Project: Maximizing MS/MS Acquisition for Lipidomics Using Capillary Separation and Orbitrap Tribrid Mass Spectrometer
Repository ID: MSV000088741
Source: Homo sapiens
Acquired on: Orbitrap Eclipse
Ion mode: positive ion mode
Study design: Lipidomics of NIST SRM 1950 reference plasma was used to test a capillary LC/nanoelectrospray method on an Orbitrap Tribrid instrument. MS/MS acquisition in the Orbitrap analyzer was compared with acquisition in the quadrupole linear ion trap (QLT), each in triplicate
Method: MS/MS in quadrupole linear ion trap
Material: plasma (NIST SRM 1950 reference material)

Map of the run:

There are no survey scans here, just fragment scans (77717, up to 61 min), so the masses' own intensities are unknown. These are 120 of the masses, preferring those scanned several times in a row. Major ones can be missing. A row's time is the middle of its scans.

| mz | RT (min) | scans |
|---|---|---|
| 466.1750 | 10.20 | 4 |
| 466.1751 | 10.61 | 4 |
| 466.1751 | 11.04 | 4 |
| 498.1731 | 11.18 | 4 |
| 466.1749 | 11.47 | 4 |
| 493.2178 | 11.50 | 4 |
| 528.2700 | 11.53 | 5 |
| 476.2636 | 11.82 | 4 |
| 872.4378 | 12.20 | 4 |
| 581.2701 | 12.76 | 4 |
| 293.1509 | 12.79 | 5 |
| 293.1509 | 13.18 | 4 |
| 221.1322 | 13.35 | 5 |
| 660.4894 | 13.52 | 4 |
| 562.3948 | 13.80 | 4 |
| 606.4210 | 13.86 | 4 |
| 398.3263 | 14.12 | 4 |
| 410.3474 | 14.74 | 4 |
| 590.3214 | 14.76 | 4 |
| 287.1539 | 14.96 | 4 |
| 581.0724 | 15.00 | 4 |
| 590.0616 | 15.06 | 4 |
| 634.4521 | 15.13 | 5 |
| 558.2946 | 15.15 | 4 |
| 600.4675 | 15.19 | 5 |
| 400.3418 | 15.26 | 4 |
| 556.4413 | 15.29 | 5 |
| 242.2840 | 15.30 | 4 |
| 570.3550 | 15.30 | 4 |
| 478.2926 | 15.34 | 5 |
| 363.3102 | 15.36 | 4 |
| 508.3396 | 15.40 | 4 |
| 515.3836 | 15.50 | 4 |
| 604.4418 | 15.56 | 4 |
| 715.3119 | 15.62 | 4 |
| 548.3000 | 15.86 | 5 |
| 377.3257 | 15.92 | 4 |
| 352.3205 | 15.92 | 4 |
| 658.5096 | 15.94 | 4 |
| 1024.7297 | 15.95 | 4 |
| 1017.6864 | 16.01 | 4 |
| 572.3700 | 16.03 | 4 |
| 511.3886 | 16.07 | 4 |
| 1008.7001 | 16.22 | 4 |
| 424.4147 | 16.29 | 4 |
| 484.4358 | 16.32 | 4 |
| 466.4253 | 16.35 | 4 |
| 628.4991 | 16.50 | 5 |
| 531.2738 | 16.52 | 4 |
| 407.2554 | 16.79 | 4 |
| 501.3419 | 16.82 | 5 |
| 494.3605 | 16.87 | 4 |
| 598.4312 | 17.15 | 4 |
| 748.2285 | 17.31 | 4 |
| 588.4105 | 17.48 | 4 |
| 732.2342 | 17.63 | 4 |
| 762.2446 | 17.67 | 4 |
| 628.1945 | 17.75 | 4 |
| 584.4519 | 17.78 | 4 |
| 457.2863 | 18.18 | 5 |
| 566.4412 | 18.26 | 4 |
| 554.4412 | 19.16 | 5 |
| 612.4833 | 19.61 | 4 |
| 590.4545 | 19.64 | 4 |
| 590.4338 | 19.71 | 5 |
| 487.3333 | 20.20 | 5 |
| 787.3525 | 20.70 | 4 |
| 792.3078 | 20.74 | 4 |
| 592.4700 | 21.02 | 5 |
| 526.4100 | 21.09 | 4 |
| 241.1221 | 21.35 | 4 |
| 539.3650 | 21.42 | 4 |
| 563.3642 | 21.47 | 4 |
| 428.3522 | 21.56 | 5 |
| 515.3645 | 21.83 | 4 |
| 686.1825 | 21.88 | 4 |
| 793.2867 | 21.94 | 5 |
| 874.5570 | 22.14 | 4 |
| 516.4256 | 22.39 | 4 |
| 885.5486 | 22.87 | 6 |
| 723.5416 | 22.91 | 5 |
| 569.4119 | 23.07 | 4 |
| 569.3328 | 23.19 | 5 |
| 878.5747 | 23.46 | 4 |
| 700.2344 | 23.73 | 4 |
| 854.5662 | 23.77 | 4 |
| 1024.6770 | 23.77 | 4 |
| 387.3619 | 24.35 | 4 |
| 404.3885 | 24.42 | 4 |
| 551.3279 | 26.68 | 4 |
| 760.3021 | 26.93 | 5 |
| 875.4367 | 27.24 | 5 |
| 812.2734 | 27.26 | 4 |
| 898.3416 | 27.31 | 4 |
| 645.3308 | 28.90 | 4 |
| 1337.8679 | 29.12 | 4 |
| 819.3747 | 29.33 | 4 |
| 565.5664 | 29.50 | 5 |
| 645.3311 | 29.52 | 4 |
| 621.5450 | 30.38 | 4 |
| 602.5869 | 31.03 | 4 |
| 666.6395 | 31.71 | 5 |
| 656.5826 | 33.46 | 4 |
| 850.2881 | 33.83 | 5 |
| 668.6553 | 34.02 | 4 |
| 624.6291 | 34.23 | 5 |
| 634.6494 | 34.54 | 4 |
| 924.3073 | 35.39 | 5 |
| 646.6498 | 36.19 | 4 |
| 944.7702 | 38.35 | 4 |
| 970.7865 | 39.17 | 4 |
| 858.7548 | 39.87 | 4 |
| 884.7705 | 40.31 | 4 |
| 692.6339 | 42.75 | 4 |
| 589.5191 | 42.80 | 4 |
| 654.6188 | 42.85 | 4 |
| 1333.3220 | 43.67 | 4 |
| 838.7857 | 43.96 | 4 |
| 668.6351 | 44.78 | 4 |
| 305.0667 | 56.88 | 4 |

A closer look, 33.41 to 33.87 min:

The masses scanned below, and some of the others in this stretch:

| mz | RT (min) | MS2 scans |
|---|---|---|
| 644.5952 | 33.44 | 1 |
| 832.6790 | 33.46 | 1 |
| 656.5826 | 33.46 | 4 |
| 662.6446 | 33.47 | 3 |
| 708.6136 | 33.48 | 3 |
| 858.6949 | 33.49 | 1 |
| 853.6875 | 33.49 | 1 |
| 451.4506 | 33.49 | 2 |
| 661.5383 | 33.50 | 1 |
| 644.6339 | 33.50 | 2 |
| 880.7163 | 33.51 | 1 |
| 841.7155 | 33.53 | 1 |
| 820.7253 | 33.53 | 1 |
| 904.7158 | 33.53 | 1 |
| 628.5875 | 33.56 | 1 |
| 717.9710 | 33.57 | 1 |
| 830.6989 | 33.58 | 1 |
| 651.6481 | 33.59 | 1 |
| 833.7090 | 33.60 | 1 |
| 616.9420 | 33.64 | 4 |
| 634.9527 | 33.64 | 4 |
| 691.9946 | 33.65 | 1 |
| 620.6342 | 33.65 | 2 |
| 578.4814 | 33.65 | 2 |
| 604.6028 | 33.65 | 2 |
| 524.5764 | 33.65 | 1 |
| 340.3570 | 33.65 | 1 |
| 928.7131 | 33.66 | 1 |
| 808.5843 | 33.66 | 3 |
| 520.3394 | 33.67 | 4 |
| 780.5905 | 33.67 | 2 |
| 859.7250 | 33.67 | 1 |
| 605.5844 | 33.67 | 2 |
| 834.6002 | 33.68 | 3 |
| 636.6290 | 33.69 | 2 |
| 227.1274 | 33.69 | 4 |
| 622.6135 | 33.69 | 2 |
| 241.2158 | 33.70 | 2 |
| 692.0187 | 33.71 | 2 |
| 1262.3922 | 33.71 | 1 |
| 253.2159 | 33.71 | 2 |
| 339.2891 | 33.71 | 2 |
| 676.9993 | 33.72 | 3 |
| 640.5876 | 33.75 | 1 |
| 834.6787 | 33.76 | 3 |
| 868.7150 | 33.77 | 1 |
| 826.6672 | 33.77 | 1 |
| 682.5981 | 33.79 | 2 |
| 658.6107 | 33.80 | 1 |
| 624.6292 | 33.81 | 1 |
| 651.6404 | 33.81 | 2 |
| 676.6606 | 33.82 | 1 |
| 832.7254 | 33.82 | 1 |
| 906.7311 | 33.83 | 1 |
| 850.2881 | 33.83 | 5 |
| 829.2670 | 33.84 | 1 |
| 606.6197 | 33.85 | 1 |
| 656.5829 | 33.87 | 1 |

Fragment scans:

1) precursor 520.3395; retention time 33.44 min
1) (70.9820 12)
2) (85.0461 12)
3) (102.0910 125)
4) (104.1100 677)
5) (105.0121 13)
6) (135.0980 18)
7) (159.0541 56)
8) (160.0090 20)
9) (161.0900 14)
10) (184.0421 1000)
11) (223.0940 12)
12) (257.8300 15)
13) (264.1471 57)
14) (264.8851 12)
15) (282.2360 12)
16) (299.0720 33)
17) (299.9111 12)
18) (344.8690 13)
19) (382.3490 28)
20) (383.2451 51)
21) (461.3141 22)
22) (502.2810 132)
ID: The ion is C26H51NO7P+. This scan alone may not settle the call.

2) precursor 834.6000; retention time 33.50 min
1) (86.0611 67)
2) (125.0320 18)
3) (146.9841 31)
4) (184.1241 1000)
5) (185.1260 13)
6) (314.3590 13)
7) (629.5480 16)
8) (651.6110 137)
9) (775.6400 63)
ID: Ion formula probably C48H85NO8P+. This scan alone may not settle the call.

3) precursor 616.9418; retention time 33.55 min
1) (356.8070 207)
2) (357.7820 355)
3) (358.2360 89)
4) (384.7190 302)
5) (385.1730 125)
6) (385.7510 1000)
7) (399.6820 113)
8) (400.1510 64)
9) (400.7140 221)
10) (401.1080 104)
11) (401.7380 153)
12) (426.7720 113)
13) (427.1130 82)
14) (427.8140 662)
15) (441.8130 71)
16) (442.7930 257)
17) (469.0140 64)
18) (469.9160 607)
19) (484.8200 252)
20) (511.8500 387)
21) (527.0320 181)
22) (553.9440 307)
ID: Likely inorganic or metal-containing ion.

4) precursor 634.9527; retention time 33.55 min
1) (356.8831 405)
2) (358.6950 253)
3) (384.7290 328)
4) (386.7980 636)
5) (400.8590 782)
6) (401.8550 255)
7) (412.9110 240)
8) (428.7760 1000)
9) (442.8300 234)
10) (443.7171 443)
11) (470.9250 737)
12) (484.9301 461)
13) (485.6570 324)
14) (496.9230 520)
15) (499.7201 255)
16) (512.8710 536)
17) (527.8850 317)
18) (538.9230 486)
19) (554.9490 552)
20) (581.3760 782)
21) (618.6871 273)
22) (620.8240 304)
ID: Likely inorganic or metal-containing ion.

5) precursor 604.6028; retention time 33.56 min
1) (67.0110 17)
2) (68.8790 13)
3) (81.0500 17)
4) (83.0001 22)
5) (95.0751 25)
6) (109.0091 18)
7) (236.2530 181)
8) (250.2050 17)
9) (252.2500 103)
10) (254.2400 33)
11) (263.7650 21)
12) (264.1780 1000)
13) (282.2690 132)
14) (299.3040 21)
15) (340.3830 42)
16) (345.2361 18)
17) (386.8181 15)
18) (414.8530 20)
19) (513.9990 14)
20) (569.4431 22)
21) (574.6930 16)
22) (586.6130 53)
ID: The ion is C40H78NO2+. This scan alone may not settle the call. Some main peaks are unassigned, so the spectrum may be mixed.

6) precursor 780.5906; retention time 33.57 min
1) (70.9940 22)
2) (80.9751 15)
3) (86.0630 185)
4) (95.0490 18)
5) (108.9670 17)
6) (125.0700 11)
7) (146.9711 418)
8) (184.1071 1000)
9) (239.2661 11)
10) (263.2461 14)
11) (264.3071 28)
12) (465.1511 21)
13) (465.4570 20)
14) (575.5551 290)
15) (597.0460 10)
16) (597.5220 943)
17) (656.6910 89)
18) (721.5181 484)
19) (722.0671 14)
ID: Ion formula probably C45H83NO7P+.

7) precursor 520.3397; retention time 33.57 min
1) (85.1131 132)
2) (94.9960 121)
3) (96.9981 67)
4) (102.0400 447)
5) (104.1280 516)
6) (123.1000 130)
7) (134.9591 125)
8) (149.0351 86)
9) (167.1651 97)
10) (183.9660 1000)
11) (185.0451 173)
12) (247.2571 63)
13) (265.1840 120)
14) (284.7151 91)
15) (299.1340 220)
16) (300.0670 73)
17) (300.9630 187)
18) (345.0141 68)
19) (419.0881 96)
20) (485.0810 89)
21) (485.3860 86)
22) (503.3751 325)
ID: Ion formula probably C26H51NO7P+. This scan alone may not settle the call. Some main peaks are unassigned, so the spectrum may be mixed.

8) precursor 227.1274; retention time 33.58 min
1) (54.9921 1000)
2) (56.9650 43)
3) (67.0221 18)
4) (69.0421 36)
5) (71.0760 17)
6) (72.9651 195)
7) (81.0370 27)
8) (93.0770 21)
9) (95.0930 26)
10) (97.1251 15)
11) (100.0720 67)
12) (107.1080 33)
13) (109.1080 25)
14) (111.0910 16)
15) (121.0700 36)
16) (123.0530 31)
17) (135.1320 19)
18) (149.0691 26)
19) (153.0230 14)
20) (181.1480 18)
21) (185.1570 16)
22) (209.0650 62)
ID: Ion formula probably C12H19O4+. This scan alone may not settle the call. Some main peaks are unassigned, so the spectrum may be mixed.

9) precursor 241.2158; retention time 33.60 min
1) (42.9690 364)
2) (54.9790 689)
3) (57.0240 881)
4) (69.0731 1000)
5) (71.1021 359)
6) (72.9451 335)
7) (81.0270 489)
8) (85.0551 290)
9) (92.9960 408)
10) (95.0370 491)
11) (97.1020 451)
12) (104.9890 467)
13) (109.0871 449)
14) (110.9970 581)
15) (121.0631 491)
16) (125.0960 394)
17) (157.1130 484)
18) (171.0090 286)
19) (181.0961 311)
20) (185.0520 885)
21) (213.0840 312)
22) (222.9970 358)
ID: No confident formula. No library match.

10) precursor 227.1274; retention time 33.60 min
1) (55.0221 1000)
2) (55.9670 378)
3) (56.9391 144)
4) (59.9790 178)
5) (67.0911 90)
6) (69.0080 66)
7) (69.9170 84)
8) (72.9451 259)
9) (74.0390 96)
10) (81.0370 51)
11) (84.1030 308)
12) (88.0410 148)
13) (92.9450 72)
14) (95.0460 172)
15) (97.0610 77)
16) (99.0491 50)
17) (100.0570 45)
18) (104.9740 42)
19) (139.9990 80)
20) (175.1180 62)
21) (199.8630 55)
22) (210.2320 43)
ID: The ion is C12H19O4+. This scan alone may not settle the call. Some main peaks are unassigned, so the spectrum may be mixed.

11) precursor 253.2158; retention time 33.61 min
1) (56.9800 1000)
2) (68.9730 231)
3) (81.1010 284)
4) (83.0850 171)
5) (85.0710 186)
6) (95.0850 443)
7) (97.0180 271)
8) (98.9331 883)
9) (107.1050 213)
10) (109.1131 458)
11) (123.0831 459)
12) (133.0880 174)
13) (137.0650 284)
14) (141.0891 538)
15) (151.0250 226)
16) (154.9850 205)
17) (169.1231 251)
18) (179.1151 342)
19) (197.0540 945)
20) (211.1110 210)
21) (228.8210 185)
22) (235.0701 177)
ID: No confident formula. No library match.

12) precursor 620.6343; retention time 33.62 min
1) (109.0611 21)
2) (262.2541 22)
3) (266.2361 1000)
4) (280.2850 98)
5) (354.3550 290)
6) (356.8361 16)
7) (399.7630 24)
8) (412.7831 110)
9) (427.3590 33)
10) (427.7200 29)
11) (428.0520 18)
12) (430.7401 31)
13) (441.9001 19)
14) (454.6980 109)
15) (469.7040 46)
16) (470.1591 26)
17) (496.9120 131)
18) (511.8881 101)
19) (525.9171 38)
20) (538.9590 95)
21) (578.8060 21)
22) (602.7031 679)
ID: The ion is C41H82NO2+. This scan alone may not settle the call. Some main peaks are unassigned, so the spectrum may be mixed.

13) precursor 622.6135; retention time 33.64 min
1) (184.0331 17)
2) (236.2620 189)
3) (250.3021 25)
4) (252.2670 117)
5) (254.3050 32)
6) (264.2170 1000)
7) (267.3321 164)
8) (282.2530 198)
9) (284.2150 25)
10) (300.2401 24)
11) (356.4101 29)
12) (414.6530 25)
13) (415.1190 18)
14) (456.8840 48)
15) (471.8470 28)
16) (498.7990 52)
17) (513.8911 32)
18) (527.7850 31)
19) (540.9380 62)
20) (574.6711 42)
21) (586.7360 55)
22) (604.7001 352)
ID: Ion formula probably C40H80NO3+. Some main peaks are unassigned, so the spectrum may be mixed.

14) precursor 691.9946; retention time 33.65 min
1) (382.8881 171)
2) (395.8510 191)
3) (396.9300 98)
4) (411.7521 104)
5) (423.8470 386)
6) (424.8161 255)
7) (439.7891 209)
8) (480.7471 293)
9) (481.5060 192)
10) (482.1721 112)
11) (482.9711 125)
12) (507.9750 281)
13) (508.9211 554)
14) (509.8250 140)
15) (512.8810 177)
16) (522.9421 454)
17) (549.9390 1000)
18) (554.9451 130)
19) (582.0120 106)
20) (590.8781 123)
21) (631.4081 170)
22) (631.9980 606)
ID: Likely inorganic or metal-containing ion.

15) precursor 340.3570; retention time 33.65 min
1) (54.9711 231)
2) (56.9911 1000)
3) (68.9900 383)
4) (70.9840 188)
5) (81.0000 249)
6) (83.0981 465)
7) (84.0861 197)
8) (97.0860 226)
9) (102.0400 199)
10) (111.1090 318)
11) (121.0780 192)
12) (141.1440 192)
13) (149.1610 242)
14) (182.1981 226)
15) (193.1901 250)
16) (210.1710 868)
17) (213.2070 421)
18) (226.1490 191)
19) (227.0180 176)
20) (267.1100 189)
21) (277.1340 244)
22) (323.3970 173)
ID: No confident formula. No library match.

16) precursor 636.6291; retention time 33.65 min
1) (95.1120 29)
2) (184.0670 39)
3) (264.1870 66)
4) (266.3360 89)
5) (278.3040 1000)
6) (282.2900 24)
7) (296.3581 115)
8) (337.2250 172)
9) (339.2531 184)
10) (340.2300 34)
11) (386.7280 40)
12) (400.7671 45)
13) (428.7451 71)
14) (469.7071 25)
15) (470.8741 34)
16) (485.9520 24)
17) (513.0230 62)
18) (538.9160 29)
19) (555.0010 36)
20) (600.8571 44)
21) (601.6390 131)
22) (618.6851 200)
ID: Ion formula probably C41H82NO3+. This scan alone may not settle the call. Some main peaks are unassigned, so the spectrum may be mixed.

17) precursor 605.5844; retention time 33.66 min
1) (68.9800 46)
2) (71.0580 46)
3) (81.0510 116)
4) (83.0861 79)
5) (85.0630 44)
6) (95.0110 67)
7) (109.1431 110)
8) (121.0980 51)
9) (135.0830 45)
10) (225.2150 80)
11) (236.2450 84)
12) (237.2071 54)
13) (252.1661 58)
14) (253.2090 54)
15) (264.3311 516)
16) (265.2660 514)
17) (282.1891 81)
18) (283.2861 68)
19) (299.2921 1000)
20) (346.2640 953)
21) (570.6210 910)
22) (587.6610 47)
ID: Ion formula probably C40H77O3+. Another ion of the same compound would help confirm this. Some main peaks are unassigned, so the spectrum may be mixed.

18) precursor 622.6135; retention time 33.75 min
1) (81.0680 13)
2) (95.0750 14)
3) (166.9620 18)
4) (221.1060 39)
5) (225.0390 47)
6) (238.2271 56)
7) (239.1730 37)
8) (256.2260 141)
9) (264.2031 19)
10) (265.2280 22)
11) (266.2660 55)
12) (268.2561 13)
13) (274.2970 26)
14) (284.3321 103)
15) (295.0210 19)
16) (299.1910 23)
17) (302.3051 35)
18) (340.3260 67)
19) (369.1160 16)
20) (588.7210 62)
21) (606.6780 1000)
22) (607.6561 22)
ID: Ion formula probably C40H80NO3+. This scan alone may not settle the call. Some main peaks are unassigned, so the spectrum may be mixed.

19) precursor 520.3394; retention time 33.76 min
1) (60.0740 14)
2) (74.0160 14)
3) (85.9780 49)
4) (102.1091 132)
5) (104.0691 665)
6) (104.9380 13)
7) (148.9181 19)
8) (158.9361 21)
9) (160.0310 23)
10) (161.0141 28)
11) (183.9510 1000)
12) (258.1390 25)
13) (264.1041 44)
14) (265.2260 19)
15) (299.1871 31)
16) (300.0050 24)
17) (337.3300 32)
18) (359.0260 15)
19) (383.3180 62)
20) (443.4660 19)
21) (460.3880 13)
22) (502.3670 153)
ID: Ion formula probably C26H51NO7P+. This scan alone may not settle the call. Some main peaks are unassigned, so the spectrum may be mixed.

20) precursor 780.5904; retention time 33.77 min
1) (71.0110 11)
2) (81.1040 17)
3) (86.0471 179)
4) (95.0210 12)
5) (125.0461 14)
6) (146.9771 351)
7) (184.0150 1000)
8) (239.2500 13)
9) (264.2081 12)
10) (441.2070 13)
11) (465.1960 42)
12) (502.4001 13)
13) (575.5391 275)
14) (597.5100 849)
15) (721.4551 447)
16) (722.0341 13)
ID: Ion formula probably C45H83NO7P+.
Fragment ions: 184.0150 = C7H7NO3P+ | 575.5391 = C38H71O3+ | 597.5100 = C39H67NO3+•

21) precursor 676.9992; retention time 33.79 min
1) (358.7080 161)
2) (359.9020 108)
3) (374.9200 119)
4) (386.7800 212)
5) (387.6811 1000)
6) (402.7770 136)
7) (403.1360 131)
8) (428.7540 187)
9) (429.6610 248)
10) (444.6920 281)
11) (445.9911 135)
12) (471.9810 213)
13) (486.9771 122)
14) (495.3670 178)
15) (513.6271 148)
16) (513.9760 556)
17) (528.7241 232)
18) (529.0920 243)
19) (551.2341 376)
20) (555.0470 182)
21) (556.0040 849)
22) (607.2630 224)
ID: Likely inorganic or metal-containing ion. This scan alone may not settle the call.

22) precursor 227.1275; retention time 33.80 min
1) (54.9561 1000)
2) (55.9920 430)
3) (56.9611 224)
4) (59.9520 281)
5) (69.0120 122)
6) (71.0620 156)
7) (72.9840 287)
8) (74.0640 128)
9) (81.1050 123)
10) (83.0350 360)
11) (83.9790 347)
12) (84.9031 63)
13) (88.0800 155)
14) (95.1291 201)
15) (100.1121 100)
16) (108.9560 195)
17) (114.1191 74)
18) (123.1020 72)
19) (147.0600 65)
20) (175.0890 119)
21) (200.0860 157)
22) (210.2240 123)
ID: The ion is C12H19O4+. This scan alone may not settle the call. Some main peaks are unassigned, so the spectrum may be mixed.

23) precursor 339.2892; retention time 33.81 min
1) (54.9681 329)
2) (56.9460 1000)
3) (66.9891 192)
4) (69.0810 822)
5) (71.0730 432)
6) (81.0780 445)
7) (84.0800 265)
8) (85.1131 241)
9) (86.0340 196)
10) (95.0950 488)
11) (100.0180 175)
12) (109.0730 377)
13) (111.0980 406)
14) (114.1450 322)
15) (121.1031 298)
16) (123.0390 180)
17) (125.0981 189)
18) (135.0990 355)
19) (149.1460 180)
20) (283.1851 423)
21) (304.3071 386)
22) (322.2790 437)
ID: No confident formula. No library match.

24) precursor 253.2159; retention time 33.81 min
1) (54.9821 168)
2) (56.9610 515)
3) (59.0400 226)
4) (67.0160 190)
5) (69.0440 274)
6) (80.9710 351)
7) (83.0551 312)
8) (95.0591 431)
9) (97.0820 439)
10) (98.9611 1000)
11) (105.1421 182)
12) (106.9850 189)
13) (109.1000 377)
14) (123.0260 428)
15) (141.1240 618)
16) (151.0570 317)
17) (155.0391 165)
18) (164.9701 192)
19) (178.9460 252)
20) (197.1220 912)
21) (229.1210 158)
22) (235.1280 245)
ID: No confident formula. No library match.

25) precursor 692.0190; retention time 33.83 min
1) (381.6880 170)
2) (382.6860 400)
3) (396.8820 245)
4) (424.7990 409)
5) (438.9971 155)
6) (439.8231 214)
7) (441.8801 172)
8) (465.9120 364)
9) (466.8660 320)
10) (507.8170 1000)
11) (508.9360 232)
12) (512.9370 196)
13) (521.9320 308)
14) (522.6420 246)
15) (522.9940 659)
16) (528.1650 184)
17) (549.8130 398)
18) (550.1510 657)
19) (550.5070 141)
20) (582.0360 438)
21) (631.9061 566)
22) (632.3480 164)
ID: Likely inorganic or metal-containing ion.

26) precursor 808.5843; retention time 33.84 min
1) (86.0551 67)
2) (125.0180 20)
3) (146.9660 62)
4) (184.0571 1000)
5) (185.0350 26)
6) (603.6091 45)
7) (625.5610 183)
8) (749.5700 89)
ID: Ion formula probably C46H83NO8P+.

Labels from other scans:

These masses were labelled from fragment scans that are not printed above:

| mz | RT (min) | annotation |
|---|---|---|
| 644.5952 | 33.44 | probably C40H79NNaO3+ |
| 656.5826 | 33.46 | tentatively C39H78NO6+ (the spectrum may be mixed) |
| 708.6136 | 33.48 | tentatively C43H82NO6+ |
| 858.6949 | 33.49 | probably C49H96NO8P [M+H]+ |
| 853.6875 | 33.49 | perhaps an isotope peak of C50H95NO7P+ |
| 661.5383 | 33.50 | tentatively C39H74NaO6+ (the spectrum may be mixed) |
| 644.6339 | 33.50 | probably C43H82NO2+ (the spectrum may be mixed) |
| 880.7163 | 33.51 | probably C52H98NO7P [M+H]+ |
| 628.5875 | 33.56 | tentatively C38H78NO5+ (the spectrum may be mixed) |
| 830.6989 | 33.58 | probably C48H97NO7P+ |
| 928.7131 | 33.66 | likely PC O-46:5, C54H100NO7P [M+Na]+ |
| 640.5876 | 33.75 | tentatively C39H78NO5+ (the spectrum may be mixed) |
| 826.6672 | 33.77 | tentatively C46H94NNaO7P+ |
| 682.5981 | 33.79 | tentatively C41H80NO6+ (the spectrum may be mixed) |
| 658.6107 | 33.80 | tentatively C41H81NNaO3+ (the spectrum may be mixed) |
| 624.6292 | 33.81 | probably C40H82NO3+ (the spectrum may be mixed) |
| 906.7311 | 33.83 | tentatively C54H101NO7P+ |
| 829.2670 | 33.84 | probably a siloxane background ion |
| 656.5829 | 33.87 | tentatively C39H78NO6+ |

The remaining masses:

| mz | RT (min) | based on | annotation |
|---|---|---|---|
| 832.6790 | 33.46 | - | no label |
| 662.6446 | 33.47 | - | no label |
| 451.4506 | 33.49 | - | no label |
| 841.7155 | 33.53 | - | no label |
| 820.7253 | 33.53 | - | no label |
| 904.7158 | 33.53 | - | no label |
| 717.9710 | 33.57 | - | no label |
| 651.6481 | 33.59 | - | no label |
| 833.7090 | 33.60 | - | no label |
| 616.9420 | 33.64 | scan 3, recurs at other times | probably an inorganic or metal-containing ion (perhaps background, or a peak's tail) |
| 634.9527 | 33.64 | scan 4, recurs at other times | probably an inorganic or metal-containing ion (perhaps background, or a peak's tail) |
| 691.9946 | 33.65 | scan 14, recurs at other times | probably an inorganic or metal-containing ion (perhaps background, or a peak's tail) |
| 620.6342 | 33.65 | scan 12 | probably C41H82NO2+ (the spectrum may be mixed) |
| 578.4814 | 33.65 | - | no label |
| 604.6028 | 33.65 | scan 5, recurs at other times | probably C40H78NO2+ (the spectrum may be mixed) (perhaps background, or a peak's tail) |
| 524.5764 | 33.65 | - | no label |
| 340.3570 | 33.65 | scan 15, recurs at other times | no label (perhaps background, or a peak's tail) |
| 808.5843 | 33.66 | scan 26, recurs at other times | tentatively C46H83NO8P+ (perhaps background, or a peak's tail) |
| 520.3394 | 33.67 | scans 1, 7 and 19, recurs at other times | probably C26H51NO7P+ (perhaps background, or a peak's tail) |
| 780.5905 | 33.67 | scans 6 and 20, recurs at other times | tentatively C45H83NO7P+ (perhaps background, or a peak's tail) |
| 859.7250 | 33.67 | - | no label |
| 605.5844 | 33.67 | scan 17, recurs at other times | tentatively C40H77O3+ (the spectrum may be mixed) (perhaps background, or a peak's tail) |
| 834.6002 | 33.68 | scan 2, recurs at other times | tentatively C48H85NO8P+ (perhaps background, or a peak's tail) |
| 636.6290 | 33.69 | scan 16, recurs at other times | tentatively C41H82NO3+ (the spectrum may be mixed) (perhaps background, or a peak's tail) |
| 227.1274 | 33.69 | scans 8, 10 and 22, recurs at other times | tentatively C12H19O4+ (the spectrum may be mixed) (perhaps background, or a peak's tail) |
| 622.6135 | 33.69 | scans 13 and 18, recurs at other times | tentatively C40H80NO3+ (the spectrum may be mixed) (perhaps background, or a peak's tail) |
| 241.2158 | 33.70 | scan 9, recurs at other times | no label (perhaps background, or a peak's tail) |
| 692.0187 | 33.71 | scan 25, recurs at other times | probably an inorganic or metal-containing ion (perhaps background, or a peak's tail) |
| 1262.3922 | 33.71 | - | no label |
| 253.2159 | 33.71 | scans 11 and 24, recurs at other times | no label (perhaps background, or a peak's tail) |
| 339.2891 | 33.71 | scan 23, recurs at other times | no label (perhaps background, or a peak's tail) |
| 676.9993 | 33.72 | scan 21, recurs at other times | probably an inorganic or metal-containing ion (perhaps background, or a peak's tail) |
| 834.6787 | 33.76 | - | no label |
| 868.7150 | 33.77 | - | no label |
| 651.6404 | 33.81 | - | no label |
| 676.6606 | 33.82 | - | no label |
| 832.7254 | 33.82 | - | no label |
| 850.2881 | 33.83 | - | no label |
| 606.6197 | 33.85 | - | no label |